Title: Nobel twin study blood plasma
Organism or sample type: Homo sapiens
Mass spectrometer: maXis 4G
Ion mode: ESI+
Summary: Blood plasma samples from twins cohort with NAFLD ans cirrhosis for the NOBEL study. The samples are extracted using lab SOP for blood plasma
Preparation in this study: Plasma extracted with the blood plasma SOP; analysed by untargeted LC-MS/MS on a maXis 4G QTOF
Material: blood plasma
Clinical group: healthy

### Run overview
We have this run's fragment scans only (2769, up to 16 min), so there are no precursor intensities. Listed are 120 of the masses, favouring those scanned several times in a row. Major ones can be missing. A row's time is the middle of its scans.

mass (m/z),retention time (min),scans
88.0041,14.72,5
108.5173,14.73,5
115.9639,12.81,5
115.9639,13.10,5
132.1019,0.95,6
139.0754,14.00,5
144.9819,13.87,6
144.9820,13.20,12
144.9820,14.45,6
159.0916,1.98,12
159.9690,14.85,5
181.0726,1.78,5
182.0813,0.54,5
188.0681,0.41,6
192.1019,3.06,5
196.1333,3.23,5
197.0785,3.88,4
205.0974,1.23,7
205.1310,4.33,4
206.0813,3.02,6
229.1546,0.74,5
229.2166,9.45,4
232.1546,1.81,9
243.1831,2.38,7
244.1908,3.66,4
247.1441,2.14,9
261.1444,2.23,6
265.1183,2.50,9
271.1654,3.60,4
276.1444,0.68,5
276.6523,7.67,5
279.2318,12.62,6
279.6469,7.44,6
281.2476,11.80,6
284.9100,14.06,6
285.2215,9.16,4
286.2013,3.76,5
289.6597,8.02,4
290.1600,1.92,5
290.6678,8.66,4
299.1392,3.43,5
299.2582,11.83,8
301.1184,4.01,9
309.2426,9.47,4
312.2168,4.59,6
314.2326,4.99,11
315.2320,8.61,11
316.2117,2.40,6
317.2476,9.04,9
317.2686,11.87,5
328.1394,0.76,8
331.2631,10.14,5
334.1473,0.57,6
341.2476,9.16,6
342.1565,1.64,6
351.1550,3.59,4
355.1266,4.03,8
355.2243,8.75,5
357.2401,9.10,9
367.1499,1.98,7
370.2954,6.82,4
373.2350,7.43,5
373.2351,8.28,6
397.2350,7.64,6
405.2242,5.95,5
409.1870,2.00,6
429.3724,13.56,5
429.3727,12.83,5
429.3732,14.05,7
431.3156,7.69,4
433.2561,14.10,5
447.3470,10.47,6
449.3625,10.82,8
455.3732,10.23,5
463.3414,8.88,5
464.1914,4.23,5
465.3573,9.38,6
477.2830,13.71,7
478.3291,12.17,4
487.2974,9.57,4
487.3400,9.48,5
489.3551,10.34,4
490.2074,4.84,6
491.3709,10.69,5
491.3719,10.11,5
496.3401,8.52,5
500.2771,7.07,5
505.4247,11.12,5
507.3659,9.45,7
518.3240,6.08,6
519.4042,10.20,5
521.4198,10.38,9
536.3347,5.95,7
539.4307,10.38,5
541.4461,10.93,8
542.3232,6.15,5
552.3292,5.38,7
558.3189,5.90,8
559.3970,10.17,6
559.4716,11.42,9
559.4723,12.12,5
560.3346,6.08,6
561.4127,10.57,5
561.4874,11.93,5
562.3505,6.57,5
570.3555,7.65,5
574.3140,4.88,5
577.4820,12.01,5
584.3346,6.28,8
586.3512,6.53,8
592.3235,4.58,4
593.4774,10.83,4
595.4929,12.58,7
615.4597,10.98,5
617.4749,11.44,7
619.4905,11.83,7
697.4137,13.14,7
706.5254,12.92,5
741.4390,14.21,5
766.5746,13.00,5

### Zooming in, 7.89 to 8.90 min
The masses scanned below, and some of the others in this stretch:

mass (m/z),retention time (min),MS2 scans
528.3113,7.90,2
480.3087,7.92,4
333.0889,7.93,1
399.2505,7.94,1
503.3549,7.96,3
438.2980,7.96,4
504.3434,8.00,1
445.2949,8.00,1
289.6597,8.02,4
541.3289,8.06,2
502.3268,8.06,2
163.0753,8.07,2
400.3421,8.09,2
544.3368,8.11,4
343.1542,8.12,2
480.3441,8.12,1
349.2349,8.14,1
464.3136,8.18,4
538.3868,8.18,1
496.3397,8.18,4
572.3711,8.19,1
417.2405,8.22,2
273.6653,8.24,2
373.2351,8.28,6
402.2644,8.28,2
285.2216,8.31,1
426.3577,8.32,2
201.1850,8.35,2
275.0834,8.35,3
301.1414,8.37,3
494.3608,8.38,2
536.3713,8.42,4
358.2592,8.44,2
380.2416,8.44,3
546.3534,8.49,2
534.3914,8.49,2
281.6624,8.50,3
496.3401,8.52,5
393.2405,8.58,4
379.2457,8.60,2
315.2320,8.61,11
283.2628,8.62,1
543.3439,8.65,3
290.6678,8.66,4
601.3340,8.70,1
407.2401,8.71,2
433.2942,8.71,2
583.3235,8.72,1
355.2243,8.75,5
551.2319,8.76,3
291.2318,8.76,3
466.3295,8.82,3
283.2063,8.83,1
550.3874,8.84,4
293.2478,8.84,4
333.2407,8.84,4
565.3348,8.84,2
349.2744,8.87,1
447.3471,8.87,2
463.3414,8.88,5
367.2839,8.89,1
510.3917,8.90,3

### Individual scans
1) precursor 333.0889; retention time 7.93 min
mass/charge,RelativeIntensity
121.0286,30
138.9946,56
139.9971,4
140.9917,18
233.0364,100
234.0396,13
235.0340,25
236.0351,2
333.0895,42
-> Likely formula C18H17ClO4 ([M+H]+, ion C18H18ClO4+). Class: Benzene and substituted derivatives.
Candidates for C18H17ClO4 [M+H]+, with the chance of each: methyl 2-[4-(4-chlorobenzoyl)phenoxy]-2-methylpropanoate, COC(=O)C(C)(C)Oc1ccc(C(=O)c2ccc(Cl)cc2)cc1 (23%); 2-[4-(4-chlorobenzoyl)phenoxy]-2-methylbutanoic acid, CCC(C)(Oc1ccc(C(=O)c2ccc(Cl)cc2)cc1)C(=O)O (10%); 3-[4-(4-chlorobenzoyl)phenoxy]-2,2-dimethylpropanoic acid, CC(C)(COc1ccc(C(=O)c2ccc(Cl)cc2)cc1)C(=O)O (4%); ethyl 2-[4-(4-chlorobenzoyl)phenoxy]propanoate, CCOC(=O)C(C)Oc1ccc(C(=O)c2ccc(Cl)cc2)cc1 (3%); other (60%)
Annotated peaks: 121.0286: C7H5O2+; 138.9946: C7H4ClO+; 233.0364: C13H10ClO2+; 333.0895: precursor

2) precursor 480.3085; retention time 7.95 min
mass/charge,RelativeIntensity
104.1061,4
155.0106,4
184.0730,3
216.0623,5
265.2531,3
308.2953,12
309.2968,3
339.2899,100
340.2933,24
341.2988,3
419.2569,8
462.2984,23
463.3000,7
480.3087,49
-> Level 3: LPE 18:1 | C23H46NO7P | [M+H]+. Double-bond position and branching are not determined.
Annotated peaks: 216.0623: C5H15NO6P+; 308.2953: C20H38NO+; 339.2899: C21H39O3+; 462.2984: C23H45NO6P+; 480.3087: precursor

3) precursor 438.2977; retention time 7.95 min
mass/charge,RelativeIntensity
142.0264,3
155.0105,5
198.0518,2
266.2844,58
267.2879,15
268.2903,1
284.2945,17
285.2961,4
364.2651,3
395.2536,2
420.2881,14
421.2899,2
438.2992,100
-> Tentative: LPE O-16:1 (C21H44NO6P, [M+H]+). The chain is known only by its carbons and double bonds. Belongs to ether lysophosphatidylethanolamine.
Annotated peaks: 142.0264: C2H9NO4P+; 155.0105: C3H8O5P+; 198.0518: C5H13NO5P+; 266.2844: C18H36N+; 284.2945: C18H38NO+; 420.2881: C21H43NO5P+; 438.2992: precursor

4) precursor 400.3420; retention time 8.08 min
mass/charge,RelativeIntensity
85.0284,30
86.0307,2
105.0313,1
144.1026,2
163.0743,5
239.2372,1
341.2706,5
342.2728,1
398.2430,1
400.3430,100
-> acylcarnitine; CAR 16:0; C23H45NO4; [M+H]+.
Annotated peaks: 85.0284: C4H5O2+; 144.1026: C7H14NO2+; 163.0743: C10H11O2+; 400.3430: precursor

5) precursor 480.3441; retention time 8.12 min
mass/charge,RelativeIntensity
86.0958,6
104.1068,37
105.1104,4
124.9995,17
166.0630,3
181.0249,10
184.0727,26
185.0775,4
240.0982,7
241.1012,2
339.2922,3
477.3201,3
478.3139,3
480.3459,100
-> Likely formula C24H50NO6P ([M+H]+, ion C24H51NO6P+).
Annotated peaks: 86.0958: C5H12N+; 104.1068: C5H14NO+; 124.9995: C2H6O4P+; 166.0630: C5H13NO3P+; 181.0249: C5H10O5P+; 184.0727: C5H15NO4P+; 480.3459: precursor

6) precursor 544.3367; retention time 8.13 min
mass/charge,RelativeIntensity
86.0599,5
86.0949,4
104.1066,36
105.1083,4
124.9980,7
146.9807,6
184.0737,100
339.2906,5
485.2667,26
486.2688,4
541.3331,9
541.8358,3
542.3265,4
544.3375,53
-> Ion formula C26H52NNaO7P+; adduct and structure open.
Annotated peaks: 86.0599: C4H8NO+; 104.1066: C5H14NO+; 146.9807: C2H5NaO4P+; 544.3375: precursor

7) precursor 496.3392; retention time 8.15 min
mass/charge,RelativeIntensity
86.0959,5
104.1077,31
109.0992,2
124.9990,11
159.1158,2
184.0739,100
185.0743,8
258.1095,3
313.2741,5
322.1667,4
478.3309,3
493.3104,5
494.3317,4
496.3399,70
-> Level 3: LPC 16:0 | C24H50NO7P | [M+H]+.
Annotated peaks: 86.0959: C5H12N+; 104.1077: C5H14NO+; 124.9990: C2H6O4P+; 184.0739: C5H15NO4P+; 313.2741: C19H37O3+; 496.3399: precursor

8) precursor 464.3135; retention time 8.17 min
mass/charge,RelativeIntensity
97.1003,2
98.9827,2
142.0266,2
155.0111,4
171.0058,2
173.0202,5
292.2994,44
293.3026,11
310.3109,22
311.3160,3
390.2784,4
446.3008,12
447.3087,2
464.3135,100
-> [M+H]+ of C23H46NO6P. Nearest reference: LPE O-18:2; the fit is partial.
Annotated peaks: 155.0111: C3H8O5P+; 173.0202: C3H10O6P+; 292.2994: C20H38N+; 310.3109: C20H40NO+; 446.3008: C23H45NO5P+; 464.3135: precursor

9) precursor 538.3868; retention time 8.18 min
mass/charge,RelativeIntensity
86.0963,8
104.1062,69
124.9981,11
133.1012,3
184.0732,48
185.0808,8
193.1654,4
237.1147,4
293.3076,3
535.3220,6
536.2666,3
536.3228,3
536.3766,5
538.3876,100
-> lysophosphatidylcholine; LPC 19:0; C27H56NO7P; [M+H]+.
Annotated peaks: 86.0963: C5H12N+; 104.1062: C5H14NO+; 133.1012: C10H13+; 184.0732: C5H15NO4P+; 185.0808: C9H13O4+; 538.3876: precursor

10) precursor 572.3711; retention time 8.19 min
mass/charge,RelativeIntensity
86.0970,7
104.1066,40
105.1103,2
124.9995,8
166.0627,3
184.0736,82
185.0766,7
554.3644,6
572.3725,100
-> Level 3: LPC 22:4 | C30H54NO7P | [M+H]+.
Annotated peaks: 86.0970: C5H12N+; 104.1066: C5H14NO+; 124.9995: C2H6O4P+; 166.0627: C5H13NO3P+; 184.0736: C5H15NO4P+; 572.3725: precursor

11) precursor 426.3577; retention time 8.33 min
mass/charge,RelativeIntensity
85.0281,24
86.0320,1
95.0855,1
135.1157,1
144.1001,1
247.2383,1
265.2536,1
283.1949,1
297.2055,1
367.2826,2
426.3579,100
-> Lipid CAR 18:1 (C25H47NO4, [M+H]+), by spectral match. Belongs to acylcarnitine.
Annotated peaks: 85.0281: C4H5O2+; 95.0855: C7H11+; 367.2826: C22H39O4+; 426.3579: precursor

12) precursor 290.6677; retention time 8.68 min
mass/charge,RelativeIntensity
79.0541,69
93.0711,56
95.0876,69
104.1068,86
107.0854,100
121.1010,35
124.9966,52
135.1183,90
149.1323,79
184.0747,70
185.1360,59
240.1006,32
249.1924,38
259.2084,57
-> Fragments with one fitting formula: 79.0541 C6H7+. No formula scored well. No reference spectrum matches.

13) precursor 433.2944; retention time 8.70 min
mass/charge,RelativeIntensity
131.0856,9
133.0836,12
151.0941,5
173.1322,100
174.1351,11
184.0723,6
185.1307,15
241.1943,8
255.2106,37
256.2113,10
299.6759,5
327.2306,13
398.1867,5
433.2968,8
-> Tentatively CC(C)c1ccc2c(c1)CCC1C(C)(C(=O)OCCOCCOCCO)CCCC21C (C26H40O5, [M+H]+).
Candidates for C26H40O5 [M+H]+, with the chance of each: CC(C)c1ccc2c(c1)CCC1C(C)(C(=O)OCCOCCOCCO)CCCC21C (62%); other (38%)
Annotated peaks: 131.0856: C10H11+; 173.1322: C13H17+; 241.1943: C18H25+; 255.2106: C19H27+; 327.2306: C22H31O2+; 433.2968: precursor

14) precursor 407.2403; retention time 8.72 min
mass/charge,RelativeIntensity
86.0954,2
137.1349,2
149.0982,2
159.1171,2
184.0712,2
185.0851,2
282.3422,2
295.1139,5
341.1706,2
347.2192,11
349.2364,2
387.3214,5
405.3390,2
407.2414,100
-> Mass differences fit C2H4O2 to 347.2192. Fragments with one fitting formula: 159.1171 C12H15+. No formula scored well. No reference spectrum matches.

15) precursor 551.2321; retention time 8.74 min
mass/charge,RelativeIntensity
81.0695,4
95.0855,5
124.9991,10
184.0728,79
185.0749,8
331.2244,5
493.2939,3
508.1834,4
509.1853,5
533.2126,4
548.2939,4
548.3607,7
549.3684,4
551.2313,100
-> Fragments with one fitting formula: 95.0855 C7H11+, 81.0695 C6H9+. No formula scored well. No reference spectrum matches.

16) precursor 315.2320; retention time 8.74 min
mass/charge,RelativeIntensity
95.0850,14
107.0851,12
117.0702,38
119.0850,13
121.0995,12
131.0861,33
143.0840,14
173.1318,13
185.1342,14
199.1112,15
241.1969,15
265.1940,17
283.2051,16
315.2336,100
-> Mass differences fit CH4O to 283.2051. Fragments with one fitting formula: 173.1318 C13H17+, 119.0850 C9H11+, 117.0702 C9H9+, 107.0851 C8H11+, 95.0850 C7H11+. No formula scored well. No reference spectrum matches.

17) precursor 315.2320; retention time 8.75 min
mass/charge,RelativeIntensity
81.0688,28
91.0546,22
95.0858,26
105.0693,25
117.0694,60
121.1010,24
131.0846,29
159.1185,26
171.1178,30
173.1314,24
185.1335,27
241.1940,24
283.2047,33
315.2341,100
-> Mass differences fit CH4O to 283.2047. Fragments with one fitting formula: 121.1010 C9H13+, 117.0694 C9H9+, 105.0693 C8H9+, 95.0858 C7H11+, 91.0546 C7H7+. Possible markers: 91.0546 (benzyl or tropylium). No formula scored well. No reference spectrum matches.

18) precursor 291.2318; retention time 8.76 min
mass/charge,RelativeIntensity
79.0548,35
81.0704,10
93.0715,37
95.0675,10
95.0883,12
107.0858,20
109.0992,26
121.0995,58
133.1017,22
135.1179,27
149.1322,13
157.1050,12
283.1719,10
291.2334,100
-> Fragments with one fitting formula: 149.1322 C11H17+, 107.0858 C8H11+, 81.0704 C6H9+. No formula scored well. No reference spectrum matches.

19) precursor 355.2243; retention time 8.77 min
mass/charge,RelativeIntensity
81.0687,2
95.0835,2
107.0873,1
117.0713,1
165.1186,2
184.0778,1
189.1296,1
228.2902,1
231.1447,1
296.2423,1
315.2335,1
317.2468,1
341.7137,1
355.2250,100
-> Best ion formula, uncertain: C21H32NaO3+.

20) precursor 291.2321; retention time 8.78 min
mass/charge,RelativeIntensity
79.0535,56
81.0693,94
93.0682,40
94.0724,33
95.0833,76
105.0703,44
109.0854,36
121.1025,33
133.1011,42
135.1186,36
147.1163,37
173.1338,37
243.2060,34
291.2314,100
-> Ion formula C19H31O2+; adduct and structure open. Some main peaks are unassigned, so the spectrum may be mixed.

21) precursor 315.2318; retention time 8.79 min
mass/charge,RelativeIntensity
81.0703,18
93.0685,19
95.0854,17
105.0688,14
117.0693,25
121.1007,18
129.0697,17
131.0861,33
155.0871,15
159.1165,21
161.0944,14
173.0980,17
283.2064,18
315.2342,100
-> Mass differences fit CH4O to 283.2064. Fragments with one fitting formula: 159.1165 C12H15+, 129.0697 C10H9+, 121.1007 C9H13+, 117.0693 C9H9+, 95.0854 C7H11+, 81.0703 C6H9+. No formula scored well. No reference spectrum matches.

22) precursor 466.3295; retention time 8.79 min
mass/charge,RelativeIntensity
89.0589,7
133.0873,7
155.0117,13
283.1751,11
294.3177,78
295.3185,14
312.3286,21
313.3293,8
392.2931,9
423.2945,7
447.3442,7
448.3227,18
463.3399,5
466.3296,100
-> Ion formula C23H49NO6P+; adduct and structure open. This scan alone may not settle the call.

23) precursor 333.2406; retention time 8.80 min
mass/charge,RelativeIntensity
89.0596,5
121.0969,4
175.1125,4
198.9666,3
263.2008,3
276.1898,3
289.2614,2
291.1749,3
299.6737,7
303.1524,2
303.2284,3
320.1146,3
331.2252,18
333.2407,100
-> Fragments with one fitting formula: 121.0969 C4H13N2O2+, 89.0596 C4H9O2+. Possible markers: 89.0596 (polyethylene glycol unit). No formula scored well. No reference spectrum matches.

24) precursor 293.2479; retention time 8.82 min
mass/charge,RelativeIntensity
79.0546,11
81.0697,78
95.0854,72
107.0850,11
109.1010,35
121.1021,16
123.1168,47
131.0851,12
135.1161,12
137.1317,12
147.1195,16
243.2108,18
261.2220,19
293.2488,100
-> Tentatively the lipid FA 18:3 methyl ester (C19H32O2, [M+H]+).
Annotated peaks: 79.0546: C6H7+; 81.0697: C6H9+; 95.0854: C7H11+; 107.0850: C8H11+; 109.1010: C8H13+; 123.1168: C9H15+; 131.0851: C10H11+; 135.1161: C10H15+; 137.1317: C10H17+; 243.2108: C18H27+; 261.2220: C18H29O+; 293.2488: precursor

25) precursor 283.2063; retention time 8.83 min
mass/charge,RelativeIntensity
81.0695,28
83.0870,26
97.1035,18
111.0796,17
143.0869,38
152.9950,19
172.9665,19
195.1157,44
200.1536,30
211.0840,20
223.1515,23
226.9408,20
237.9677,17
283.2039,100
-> Best ion formula, uncertain: C20H27O+. May be an in-source fragment. Some main peaks are unassigned, so the spectrum may be mixed.

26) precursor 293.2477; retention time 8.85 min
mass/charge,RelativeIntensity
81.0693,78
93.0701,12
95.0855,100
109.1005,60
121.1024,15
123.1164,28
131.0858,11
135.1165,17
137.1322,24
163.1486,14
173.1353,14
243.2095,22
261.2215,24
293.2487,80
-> Tentatively the lipid FA 18:3 methyl ester (C19H32O2, [M+H]+).
Annotated peaks: 81.0693: C6H9+; 93.0701: C7H9+; 95.0855: C7H11+; 109.1005: C8H13+; 123.1164: C9H15+; 131.0858: C10H11+; 135.1165: C10H15+; 137.1322: C10H17+; 163.1486: C12H19+; 243.2095: C18H27+; 261.2215: C18H29O+; 293.2487: precursor

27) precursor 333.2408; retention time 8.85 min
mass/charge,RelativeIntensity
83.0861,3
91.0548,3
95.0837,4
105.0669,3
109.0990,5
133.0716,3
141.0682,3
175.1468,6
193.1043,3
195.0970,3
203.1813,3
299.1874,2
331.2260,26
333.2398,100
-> No formula scored well. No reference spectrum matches.

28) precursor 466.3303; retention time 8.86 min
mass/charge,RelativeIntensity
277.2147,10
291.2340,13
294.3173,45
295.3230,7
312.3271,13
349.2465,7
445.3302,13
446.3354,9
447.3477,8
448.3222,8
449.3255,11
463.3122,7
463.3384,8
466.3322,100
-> No formula scored well. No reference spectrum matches.

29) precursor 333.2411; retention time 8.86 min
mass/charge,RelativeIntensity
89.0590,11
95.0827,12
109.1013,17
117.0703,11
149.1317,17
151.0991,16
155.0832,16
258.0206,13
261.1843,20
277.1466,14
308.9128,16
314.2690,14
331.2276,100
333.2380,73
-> Fragments with one fitting formula: 149.1317 C11H17+, 117.0703 C9H9+, 109.1013 C8H13+, 89.0590 C4H9O2+. No formula scored well. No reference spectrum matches.

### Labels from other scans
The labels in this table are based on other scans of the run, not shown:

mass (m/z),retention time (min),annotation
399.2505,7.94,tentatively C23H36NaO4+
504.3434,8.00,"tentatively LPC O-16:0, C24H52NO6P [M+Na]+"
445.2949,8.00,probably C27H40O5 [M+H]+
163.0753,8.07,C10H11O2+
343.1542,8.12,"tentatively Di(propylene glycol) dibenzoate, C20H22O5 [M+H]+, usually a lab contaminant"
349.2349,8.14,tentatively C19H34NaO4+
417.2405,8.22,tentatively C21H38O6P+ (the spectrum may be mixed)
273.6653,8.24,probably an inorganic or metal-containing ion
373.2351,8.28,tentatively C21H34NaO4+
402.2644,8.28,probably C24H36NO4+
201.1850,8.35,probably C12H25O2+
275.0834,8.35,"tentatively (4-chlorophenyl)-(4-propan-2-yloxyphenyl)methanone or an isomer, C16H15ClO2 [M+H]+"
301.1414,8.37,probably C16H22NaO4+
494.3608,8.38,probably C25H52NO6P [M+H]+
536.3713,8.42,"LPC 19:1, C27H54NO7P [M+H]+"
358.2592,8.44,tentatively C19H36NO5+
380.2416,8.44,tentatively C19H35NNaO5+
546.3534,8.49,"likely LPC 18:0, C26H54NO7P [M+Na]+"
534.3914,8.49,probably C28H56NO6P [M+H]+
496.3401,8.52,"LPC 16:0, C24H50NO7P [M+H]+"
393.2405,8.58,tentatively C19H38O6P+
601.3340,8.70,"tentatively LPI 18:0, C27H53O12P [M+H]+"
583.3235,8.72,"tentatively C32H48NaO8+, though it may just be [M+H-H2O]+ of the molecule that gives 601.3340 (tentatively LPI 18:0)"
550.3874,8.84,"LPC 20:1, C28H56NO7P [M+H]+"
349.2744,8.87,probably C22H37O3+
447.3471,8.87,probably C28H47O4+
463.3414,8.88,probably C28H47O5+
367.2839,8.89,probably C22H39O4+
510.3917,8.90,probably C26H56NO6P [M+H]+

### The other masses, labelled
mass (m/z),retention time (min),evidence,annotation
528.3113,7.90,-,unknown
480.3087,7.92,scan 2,"LPE 18:1, C23H46NO7P [M+H]+"
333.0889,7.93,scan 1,probably C18H17ClO4 [M+H]+
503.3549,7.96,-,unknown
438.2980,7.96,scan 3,"tentatively LPE O-16:1 or an isomer, C21H44NO6P [M+H]+"
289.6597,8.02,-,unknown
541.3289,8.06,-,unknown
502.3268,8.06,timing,probably [M+Na]+ of the molecule that gives 480.3441 (C24H50NO6P)
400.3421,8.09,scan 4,"CAR 16:0, C23H45NO4 [M+H]+"
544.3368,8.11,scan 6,C26H52NNaO7P+
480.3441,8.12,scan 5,probably C24H50NO6P [M+H]+
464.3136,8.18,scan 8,"tentatively LPE O-18:2 or an isomer, C23H46NO6P [M+H]+"
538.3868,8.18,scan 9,"LPC 19:0, C27H56NO7P [M+H]+"
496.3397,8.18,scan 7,"LPC 16:0, C24H50NO7P [M+H]+"
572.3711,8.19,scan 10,"LPC 22:4, C30H54NO7P [M+H]+"
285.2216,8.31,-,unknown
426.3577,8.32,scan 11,"putatively CAR 18:1, C25H47NO4 [M+H]+"
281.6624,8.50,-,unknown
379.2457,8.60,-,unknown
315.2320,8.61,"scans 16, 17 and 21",unknown
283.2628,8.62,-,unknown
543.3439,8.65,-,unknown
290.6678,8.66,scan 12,unknown
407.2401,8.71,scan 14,unknown
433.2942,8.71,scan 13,"tentatively CC(C)c1ccc2c(c1)CCC1C(C)(C(=O)OCCOCCOCCO)CCCC21C, C26H40O5 [M+H]+, usually a lab contaminant"
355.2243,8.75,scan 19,tentatively C21H32NaO3+
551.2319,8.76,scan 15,unknown
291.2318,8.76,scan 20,probably C19H31O2+ (the spectrum may be mixed)
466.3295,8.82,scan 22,probably C23H49NO6P+
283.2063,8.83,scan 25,tentatively C20H27O+ (the spectrum may be mixed)
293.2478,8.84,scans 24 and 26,"tentatively FA 18:3 methyl ester, C19H32O2 [M+H]+"
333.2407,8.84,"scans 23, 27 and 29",unknown
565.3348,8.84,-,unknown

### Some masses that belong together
- At 8.12 min, 2 masses probably come from one molecule, C24H50NO6P: 480.3441 [M+H]+ and 502.3268 [M+Na]+.